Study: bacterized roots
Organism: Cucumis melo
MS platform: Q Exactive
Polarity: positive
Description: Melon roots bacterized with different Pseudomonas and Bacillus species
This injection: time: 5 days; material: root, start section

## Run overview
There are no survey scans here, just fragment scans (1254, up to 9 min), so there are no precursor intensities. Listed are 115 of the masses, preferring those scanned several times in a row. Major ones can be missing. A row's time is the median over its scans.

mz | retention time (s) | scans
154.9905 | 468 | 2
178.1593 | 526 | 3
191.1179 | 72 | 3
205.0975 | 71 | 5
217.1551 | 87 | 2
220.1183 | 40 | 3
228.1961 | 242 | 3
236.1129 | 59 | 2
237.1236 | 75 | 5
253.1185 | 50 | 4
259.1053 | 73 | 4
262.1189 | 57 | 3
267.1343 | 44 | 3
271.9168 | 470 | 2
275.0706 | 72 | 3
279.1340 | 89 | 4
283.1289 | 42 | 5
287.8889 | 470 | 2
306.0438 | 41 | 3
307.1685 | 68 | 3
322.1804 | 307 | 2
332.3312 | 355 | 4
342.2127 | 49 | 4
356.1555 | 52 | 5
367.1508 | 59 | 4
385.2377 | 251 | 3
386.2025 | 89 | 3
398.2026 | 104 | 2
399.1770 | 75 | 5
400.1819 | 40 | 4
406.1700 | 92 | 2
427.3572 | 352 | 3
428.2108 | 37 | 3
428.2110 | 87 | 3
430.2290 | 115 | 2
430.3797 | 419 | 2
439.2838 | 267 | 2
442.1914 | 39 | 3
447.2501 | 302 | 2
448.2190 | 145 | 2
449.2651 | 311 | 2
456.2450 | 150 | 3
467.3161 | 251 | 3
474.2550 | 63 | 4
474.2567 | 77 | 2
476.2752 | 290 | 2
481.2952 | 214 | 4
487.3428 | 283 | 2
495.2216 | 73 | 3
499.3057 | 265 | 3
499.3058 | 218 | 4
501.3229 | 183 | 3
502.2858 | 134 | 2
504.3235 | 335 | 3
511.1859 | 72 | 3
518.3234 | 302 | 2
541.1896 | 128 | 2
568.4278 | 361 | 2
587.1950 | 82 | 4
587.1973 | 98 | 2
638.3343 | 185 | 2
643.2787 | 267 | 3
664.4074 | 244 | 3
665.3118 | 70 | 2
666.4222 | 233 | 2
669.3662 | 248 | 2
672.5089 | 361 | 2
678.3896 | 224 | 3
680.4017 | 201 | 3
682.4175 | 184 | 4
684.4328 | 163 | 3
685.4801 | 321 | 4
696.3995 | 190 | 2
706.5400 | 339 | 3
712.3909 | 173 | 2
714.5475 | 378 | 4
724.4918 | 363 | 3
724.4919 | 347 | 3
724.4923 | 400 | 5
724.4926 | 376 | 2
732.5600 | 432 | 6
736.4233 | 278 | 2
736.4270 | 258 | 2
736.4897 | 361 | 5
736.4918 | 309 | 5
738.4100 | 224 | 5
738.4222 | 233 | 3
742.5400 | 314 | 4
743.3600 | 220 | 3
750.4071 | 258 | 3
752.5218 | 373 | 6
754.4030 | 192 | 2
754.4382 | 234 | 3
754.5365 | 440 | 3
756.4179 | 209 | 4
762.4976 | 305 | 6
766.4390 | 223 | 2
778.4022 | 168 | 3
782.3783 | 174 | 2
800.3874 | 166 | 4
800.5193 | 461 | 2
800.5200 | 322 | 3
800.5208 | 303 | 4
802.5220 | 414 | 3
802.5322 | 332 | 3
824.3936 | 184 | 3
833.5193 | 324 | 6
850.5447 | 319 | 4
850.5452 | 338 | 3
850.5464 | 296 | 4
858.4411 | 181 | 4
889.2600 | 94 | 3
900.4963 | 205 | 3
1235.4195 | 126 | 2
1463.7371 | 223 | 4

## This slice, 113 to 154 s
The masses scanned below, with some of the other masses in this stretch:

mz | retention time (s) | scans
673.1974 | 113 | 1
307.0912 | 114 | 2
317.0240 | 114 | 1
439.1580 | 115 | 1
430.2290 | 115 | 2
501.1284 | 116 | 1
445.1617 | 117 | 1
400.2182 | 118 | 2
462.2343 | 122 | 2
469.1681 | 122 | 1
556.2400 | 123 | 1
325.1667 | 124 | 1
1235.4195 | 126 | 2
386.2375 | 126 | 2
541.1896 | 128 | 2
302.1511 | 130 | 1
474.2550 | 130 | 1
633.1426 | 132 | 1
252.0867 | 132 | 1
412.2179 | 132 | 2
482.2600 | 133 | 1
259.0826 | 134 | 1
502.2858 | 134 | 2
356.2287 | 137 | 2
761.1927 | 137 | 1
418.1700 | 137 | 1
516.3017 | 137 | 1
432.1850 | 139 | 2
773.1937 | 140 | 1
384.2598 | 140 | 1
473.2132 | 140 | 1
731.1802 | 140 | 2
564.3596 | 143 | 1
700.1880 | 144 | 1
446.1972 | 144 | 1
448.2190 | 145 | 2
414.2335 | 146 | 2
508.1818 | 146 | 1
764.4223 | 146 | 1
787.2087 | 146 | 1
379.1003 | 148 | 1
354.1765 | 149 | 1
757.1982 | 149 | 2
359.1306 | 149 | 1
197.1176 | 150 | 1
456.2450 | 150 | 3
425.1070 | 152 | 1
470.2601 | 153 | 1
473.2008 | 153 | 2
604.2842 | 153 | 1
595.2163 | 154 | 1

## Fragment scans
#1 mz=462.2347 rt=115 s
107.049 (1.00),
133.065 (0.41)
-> Tentative composition C21H36NO10+. A better scan would help confirm this. Confidence 0.76.
Fragment ions: 133.065: C9H9O+; 107.049: C7H7O+

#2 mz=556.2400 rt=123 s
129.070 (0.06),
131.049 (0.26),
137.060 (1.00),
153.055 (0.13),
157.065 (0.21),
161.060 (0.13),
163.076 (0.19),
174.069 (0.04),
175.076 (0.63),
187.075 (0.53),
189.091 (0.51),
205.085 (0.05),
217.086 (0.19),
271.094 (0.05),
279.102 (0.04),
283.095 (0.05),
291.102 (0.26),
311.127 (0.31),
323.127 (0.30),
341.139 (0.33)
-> Level 2: C26H34O12 | [M+NH4]+ | COc1cc(C(O)C2COC(c3ccc(OC4OC(CO)C(O)C(O)C4O)c(OC)c3)C2CO)ccc1O Stereochemistry is not determined. Compound class: Lignan glycosides.
Fragment ions: 291.102: C19H15O3+; 279.102: C18H15O3+; 217.086: C13H13O3+; 205.085: C12H13O3+; 189.091: C12H13O2+; 187.075: C12H11O2+; 175.076: C11H11O2+; 163.076: C10H11O2+; 157.065: C11H9O+; 153.055: C8H9O3+; 137.060: C8H9O2+

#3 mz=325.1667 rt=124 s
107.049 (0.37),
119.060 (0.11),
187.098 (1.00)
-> Fragments with one fitting formula: 119.060 C7H7N2+, 107.049 C7H7O+. Formula candidates: C18H21N4O2+, score 0.38.

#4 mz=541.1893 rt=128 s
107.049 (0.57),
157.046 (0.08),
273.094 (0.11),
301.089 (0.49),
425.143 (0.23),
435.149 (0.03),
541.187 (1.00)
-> C23H34NaO13+; most likely C23H34O13 as [M+Na]+. No structure assigned. Confidence 0.97.
Fragment ions: 541.187: precursor; 301.089: C11H18NaO8+; 273.094: C10H18NaO7+; 157.046: C5H10NaO4+; 107.049: C7H7O+

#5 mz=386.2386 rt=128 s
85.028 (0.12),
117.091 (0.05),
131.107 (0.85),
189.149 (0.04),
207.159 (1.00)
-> C16H36NO9+; most likely C16H32O9 as [M+NH4]+. No structure assigned. Confidence 0.99.
Fragment ions: 207.159: C10H23O4+; 189.149: C10H21O3+; 131.107: C7H15O2+; 117.091: C6H13O2+; 85.028: C4H5O2+

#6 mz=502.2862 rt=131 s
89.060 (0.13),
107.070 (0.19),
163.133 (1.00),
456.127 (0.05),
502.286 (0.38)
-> Tentative composition C21H44NO12+. Confidence 0.68.
Fragment ions: 502.286: precursor; 163.133: C8H19O3+; 107.070: C4H11O3+; 89.060: C4H9O2+

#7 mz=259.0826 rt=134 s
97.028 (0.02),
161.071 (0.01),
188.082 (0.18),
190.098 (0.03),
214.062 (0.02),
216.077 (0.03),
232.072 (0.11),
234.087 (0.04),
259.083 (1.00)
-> C12H11N4O3+; most likely C12H10N4O3 as [M+H]+. No structure assigned. Confidence 0.96. Likely class: Pteridines and derivatives.
Fragment ions: 259.083: precursor; 232.072: C11H10N3O3+ (HCN lost); 216.077: C11H10N3O2+ (HNCO lost); 214.062: C11H8N3O2+ (CH3NO lost); 188.082: C10H10N3O+ (C2HNO2 lost); 161.071: C9H9N2O+ (C3H2N2O2 lost); 97.028: C5H5O2+
Ranked candidates for C12H10N4O3 [M+H]+: 8-methoxy-7-methyl-1H-benzo[g]pteridine-2,4-dione, COc1cc2nc3[nH]c(=O)[nH]c(=O)c3nc2cc1C (0.09); 11-hydroxylumichrome, Cc1cc2nc3[nH]c(=O)[nH]c(=O)c3nc2cc1CO (0.07); something else (0.84)

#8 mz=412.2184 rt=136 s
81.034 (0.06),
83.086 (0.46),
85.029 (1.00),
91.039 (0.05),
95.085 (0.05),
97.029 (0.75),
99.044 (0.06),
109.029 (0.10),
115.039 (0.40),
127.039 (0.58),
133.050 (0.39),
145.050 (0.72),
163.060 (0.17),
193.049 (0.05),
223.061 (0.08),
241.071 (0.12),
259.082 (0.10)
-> Likely 3-Hexenylvicianoside, CCC=CCCOC1OC(COC2OCC(O)C(O)C2O)C(O)C(O)C1O or a close isomer (C17H30O10, [M+NH4]+). Confidence 0.75. Likely class: Fatty Acyls.
Fragment ions: 223.061: C11H11O5+; 193.049: C10H9O4+; 163.060: C6H11O5+; 145.050: C6H9O4+; 133.050: C5H9O4+; 127.039: C6H7O3+; 115.039: C5H7O3+; 109.029: C6H5O2+; 99.044: C5H7O2+; 97.029: C5H5O2+; 95.085: C7H11+; 91.039: C3H7O3+; 85.029: C4H5O2+; 83.086: C6H11+; 81.034: C5H5O+
Ranked candidates for C17H30O10 [M+NH4]+: 3-Hexenylvicianoside, CCC=CCCOC1OC(COC2OCC(O)C(O)C2O)C(O)C(O)C1O (0.40); CCC=CCCOC1OC(COC2OC(CO)C(O)C2O)C(O)C(O)C1O (0.09); CCC=CCCOC1OC(COC2OCC(O)(CO)C2O)C(O)C(O)C1O (0.04); something else (0.47)

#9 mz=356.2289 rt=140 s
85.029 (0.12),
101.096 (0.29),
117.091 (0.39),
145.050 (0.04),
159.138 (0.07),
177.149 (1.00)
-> C15H34NO8+; most likely C15H30O8 as [M+NH4]+. No structure assigned. Confidence 0.72.
Fragment ions: 177.149: C9H21O3+; 159.138: C9H19O2+; 145.050: C6H9O4+; 117.091: C6H13O2+; 101.096: C6H13O+; 85.029: C4H5O2+

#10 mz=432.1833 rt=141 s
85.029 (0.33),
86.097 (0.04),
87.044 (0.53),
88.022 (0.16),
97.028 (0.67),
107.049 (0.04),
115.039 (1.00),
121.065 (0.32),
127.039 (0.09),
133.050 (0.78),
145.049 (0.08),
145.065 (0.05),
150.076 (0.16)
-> Fragments with one fitting formula: 150.076 C5H12NO4+, 133.050 C5H9O4+, 127.039 C6H7O3+, 121.065 C8H9O+, 115.039 C5H7O3+, 97.028 C5H5O2+, 87.044 C4H7O2+, 85.029 C4H5O2+. Formula candidates: C23H30NO5S+, score 0.39.

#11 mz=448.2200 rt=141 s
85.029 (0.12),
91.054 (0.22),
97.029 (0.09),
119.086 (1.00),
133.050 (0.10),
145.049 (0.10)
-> C20H34NO10+; most likely C20H30O10 as [M+NH4]+. No structure assigned. Confidence 1.00. Likely class: Organooxygen compounds.
Fragment ions: 145.049: C6H9O4+; 133.050: C5H9O4+; 119.086: C9H11+; 97.029: C5H5O2+; 91.054: C7H7+; 85.029: C4H5O2+

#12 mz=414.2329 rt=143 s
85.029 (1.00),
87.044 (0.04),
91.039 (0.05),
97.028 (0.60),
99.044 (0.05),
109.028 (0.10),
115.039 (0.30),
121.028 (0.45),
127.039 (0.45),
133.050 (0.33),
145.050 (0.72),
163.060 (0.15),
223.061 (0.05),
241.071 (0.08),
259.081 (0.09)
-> C17H36NO10+; most likely C17H32O10 as [M+NH4]+. No structure assigned. Confidence 1.00. Likely class: Fatty Acyls.
Fragment ions: 223.061: C11H11O5+; 163.060: C6H11O5+; 145.050: C6H9O4+; 133.050: C5H9O4+; 127.039: C6H7O3+; 121.028: C7H5O2+; 115.039: C5H7O3+; 109.028: C6H5O2+; 99.044: C5H7O2+; 97.028: C5H5O2+; 91.039: C3H7O3+; 87.044: C4H7O2+; 85.029: C4H5O2+
Ranked candidates for C17H32O10 [M+NH4]+: hexyl 6-O-pentopyranosylhexopyranoside, CCCCCCOC1OC(COC2OCC(O)C(O)C2O)C(O)C(O)C1O (0.42); 1-Hexanol arabinosylglucoside, CCCCCCOC1OC(COC2OC(CO)C(O)C2O)C(O)C(O)C1O (0.09); something else (0.49)

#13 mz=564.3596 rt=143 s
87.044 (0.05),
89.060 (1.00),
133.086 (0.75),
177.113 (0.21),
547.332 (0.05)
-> C24H50O13, [M+NH4]+: dodecaethylene glycol or an isomer (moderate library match). OCCOCCOCCOCCOCCOCCOCCOCCOCCOCCOCCOCCO. Compound class: Organic oxygen compounds > Organooxygen compounds.
Fragment ions: 547.332: C24H51O13+ (NH3 lost); 177.113: C8H17O4+; 133.086: C6H13O3+; 89.060: C4H9O2+; 87.044: C4H7O2+

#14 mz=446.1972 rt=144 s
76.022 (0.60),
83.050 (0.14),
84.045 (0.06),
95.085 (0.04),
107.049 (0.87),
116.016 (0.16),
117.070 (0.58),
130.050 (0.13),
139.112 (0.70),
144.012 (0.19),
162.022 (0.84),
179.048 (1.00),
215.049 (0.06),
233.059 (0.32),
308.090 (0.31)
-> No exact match. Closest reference: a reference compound, CC(C)=CCCC(C)=CCNC(CCC(=O)NC(CS)C(=O)NCC(=O)O)C(=O)O ([M+H]+ 444.2163), shifted by +1.9793 (+O -CH2). So [M+H]+ of C19H31N3O7S. The scaffold is a hypothesis.
Fragment ions: 308.090: C10H18N3O6S+; 162.022: C5H8NO3S+; 144.012: C5H6NO2S+; 139.112: C9H15O+; 130.050: C5H8NO3+; 116.016: C4H6NOS+; 95.085: C7H11+; 84.045: C4H6NO+; 83.050: C5H7O+; 76.022: C2H6NS+

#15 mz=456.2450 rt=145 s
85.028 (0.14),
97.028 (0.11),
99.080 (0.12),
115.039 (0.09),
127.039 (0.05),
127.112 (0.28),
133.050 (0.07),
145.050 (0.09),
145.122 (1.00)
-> C19H38NO11+; most likely C19H34O11 as [M+NH4]+. No structure assigned. Confidence 0.99. Likely class: Fatty Acyls.
Fragment ions: 145.122: C8H17O2+; 145.050: C6H9O4+; 133.050: C5H9O4+; 127.112: C8H15O+; 127.039: C6H7O3+; 115.039: C5H7O3+; 99.080: C6H11O+; 97.028: C5H5O2+; 85.028: C4H5O2+
Ranked candidates for C19H34O11 [M+NH4]+: CCCCCC(=O)CCOC1OC(COC2OCC(O)(CO)C2O)C(O)C(O)C1O (in silico) (0.09); CCCCCC(=O)CCOC1OC(CO)C(O)C(O)C1OC1OCC(O)(CO)C1O (in silico) (0.03); something else (0.88)

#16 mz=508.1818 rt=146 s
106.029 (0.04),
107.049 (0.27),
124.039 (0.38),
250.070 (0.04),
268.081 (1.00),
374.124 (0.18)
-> Tentative composition C24H30NO11+. Confidence 0.85. Likely class: Organooxygen compounds.
Fragment ions: 374.124: C19H20NO7+; 268.081: C12H14NO6+; 250.070: C12H12NO5+; 124.039: C6H6NO2+; 107.049: C7H7O+; 106.029: C6H4NO+

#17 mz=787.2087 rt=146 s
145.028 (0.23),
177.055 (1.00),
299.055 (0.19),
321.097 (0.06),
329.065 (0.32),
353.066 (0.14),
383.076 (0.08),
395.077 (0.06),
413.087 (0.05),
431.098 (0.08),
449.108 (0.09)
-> COc1cc(C=CC(=O)OCC2OC(OC3C(c4c(O)cc5oc(-c6ccc(O)c(O)c6)cc(=O)c5c4O)OC(CO)C(O)C3O)C(O)C(O)C2O)ccc1O or a close isomer (C37H38O19, [M+H]+). Confidence 0.99. Likely class: Flavonoids.
Fragment ions: 449.108: C21H21O11+; 431.098: C21H19O10+; 413.087: C21H17O9+; 395.077: C21H15O8+; 383.076: C20H15O8+; 353.066: C19H13O7+; 329.065: C17H13O7+; 321.097: C16H17O7+; 299.055: C16H11O6+; 177.055: C10H9O3+; 145.028: C9H5O2+
Ranked candidates for C37H38O19 [M+H]+: COc1cc(C=CC(=O)OCC2OC(OC3C(c4c(O)cc5oc(-c6ccc(O)c(O)c6)cc(=O)c5c4O)OC(CO)C(O)C3O)C(O)C(O)C2O)ccc1O (0.19); 7-O-(6-feruoylglucosyl)isoorientin, COc1cc(C=CC(=O)OCC2OC(Oc3cc4oc(-c5ccc(O)c(O)c5)cc(=O)c4c(O)c3C3OC(CO)C(O)C(O)C3O)C(O)C(O)C2O)ccc1O (0.08); something else (0.73)

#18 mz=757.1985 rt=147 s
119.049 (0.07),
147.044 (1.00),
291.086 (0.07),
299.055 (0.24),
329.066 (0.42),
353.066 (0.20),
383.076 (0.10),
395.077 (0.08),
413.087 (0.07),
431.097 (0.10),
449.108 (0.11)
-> C36H36O18, [M+H]+: Isoorientin-2''-O-(6'''-(E)-P-coumaroyl)-glucoside or an isomer (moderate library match). O=C(C=Cc1ccc(O)cc1)OCC1OC(OC2C(c3c(O)cc4oc(-c5ccc(O)c(O)c5)cc(=O)c4c3O)OC(CO)C(O)C2O)C(O)C(O)C1O. Belongs to Flavonoids.
Fragment ions: 449.108: C21H21O11+; 413.087: C21H17O9+; 383.076: C20H15O8+; 353.066: C19H13O7+; 329.066: C17H13O7+; 299.055: C16H11O6+; 291.086: C15H15O6+; 147.044: C9H7O2+

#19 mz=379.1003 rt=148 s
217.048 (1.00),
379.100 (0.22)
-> C16H20NaO9+; most likely C16H20O9 as [M+Na]+. No structure assigned. Another ion of the same compound would help confirm this. Confidence 0.73.
Fragment ions: 379.100: precursor; 217.048: C10H10NaO4+

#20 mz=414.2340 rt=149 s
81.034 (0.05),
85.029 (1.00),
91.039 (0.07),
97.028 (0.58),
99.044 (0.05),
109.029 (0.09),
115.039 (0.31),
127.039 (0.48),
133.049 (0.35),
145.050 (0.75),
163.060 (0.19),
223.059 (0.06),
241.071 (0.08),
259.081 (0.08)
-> C17H36NO10+; most likely C17H32O10 as [M+NH4]+. No structure assigned. Confidence 1.00. Likely class: Fatty Acyls.
Fragment ions: 223.059: C11H11O5+; 163.060: C6H11O5+; 145.050: C6H9O4+; 133.049: C5H9O4+; 127.039: C6H7O3+; 115.039: C5H7O3+; 109.029: C6H5O2+; 99.044: C5H7O2+; 97.028: C5H5O2+; 91.039: C3H7O3+; 85.029: C4H5O2+; 81.034: C5H5O+
Ranked candidates for C17H32O10 [M+NH4]+: hexyl 6-O-pentopyranosylhexopyranoside, CCCCCCOC1OC(COC2OCC(O)C(O)C2O)C(O)C(O)C1O (0.42); 1-Hexanol arabinosylglucoside, CCCCCCOC1OC(COC2OC(CO)C(O)C2O)C(O)C(O)C1O (0.09); something else (0.49)

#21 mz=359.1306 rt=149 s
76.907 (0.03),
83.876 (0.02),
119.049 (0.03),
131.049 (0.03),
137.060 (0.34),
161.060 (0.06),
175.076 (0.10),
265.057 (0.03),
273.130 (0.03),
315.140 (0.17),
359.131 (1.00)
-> C14H24NaO9+; most likely C14H24O9 as [M+Na]+. No structure assigned. Confidence 0.87. Likely class: Fatty Acyls. Another ion of the same compound would help confirm this.
Fragment ions: 359.131: precursor; 273.130: C11H22NaO6+ (C3H2O3 lost); 175.076: C11H11O2+; 161.060: C10H9O2+; 137.060: C8H9O2+; 131.049: C9H7O+; 119.049: C8H7O+

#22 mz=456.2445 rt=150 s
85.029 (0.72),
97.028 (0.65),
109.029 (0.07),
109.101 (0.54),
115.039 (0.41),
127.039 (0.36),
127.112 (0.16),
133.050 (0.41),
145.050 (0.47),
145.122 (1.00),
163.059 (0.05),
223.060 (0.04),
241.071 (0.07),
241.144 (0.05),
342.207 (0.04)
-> C19H38NO11+; most likely C19H34O11 as [M+NH4]+. No structure assigned. Confidence 0.95.
Fragment ions: 241.144: C13H21O4+; 241.071: C11H13O6+; 223.060: C11H11O5+; 145.122: C8H17O2+; 145.050: C6H9O4+; 133.050: C5H9O4+; 127.112: C8H15O+; 127.039: C6H7O3+; 115.039: C5H7O3+; 109.101: C8H13+; 109.029: C6H5O2+; 97.028: C5H5O2+; 85.029: C4H5O2+

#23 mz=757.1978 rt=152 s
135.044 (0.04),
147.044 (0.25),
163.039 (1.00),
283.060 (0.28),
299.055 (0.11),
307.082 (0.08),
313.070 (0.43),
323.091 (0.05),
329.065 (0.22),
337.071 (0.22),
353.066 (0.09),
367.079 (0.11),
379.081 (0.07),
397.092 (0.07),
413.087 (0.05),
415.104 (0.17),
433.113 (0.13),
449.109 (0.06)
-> C36H37O18+; most likely C36H36O18 as [M+H]+. No structure assigned. Confidence 0.97. Likely class: Flavonoids.
Fragment ions: 449.109: C21H21O11+; 433.113: C21H21O10+; 415.104: C21H19O9+; 413.087: C21H17O9+; 397.092: C21H17O8+; 379.081: C21H15O7+; 353.066: C19H13O7+; 337.071: C19H13O6+; 329.065: C17H13O7+; 323.091: C19H15O5+; 313.070: C17H13O6+; 307.082: C15H15O7+; 299.055: C16H11O6+; 283.060: C16H11O5+; 163.039: C9H7O3+; 147.044: C9H7O2+; 135.044: C8H7O2+

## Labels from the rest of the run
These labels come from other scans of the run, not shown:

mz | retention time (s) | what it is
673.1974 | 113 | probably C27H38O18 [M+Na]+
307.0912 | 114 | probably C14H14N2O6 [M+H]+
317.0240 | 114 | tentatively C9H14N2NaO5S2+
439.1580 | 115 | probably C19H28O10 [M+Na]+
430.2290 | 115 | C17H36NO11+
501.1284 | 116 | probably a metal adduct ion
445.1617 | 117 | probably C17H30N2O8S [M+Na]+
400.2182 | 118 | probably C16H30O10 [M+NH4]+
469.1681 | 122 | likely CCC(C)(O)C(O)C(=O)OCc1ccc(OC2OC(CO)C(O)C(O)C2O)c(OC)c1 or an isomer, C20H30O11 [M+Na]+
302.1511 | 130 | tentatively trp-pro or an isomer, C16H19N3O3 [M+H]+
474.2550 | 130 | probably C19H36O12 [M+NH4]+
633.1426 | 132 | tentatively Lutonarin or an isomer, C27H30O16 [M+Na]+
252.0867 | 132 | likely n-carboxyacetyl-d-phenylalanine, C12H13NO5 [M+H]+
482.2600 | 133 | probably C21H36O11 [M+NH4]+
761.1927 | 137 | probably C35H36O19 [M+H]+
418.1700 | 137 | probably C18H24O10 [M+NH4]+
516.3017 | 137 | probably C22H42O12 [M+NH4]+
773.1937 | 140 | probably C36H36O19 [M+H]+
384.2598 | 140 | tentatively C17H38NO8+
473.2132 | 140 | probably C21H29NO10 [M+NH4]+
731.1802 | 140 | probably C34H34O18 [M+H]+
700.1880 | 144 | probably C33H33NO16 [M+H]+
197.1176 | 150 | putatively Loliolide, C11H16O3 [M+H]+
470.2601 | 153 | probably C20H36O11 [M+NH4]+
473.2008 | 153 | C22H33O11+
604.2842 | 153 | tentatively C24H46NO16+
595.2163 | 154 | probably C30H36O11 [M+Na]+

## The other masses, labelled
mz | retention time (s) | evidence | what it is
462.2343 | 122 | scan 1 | tentatively C21H36NO10+
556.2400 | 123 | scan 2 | putatively COc1cc(C(O)C2COC(c3ccc(OC4OC(CO)C(O)C(O)C4O)c(OC)c3)C2CO)ccc1O or an isomer, C26H34O12 [M+NH4]+
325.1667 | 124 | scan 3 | not assigned
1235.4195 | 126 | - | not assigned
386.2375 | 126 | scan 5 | probably C16H32O9 [M+NH4]+
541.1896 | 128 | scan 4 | probably C23H34O13 [M+Na]+
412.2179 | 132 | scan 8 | likely 3-Hexenylvicianoside or an isomer, C17H30O10 [M+NH4]+
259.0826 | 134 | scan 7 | probably C12H10N4O3 [M+H]+
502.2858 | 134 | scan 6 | tentatively C21H44NO12+
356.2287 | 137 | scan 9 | probably C15H30O8 [M+NH4]+
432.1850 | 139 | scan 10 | not assigned
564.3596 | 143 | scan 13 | tentatively dodecaethylene glycol or an isomer, C24H50O13 [M+NH4]+, usually a lab contaminant
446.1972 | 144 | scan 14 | probably C19H31N3O7S [M+H]+
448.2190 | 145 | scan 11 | probably C20H30O10 [M+NH4]+
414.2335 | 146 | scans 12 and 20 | probably C17H32O10 [M+NH4]+
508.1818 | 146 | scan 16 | tentatively C24H30NO11+
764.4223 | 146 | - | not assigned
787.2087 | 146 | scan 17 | COc1cc(C=CC(=O)OCC2OC(OC3C(c4c(O)cc5oc(-c6ccc(O)c(O)c6)cc(=O)c5c4O)OC(CO)C(O)C3O)C(O)C(O)C2O)ccc1O or an isomer, C37H38O19 [M+H]+
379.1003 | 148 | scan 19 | probably C16H20O9 [M+Na]+
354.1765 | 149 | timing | probably [M+NH4]+ of the molecule that gives 359.1306 (C14H24O9)
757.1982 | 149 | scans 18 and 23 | tentatively Isoorientin-2''-O-(6'''-(E)-P-coumaroyl)-glucoside or an isomer, C36H36O18 [M+H]+
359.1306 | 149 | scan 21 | probably C14H24O9 [M+Na]+
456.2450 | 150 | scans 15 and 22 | probably C19H34O11 [M+NH4]+
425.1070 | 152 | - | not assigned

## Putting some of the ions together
- At 149 s, 2 masses probably come from one molecule, C14H24O9: 359.1306 [M+Na]+ and 354.1765 [M+NH4]+.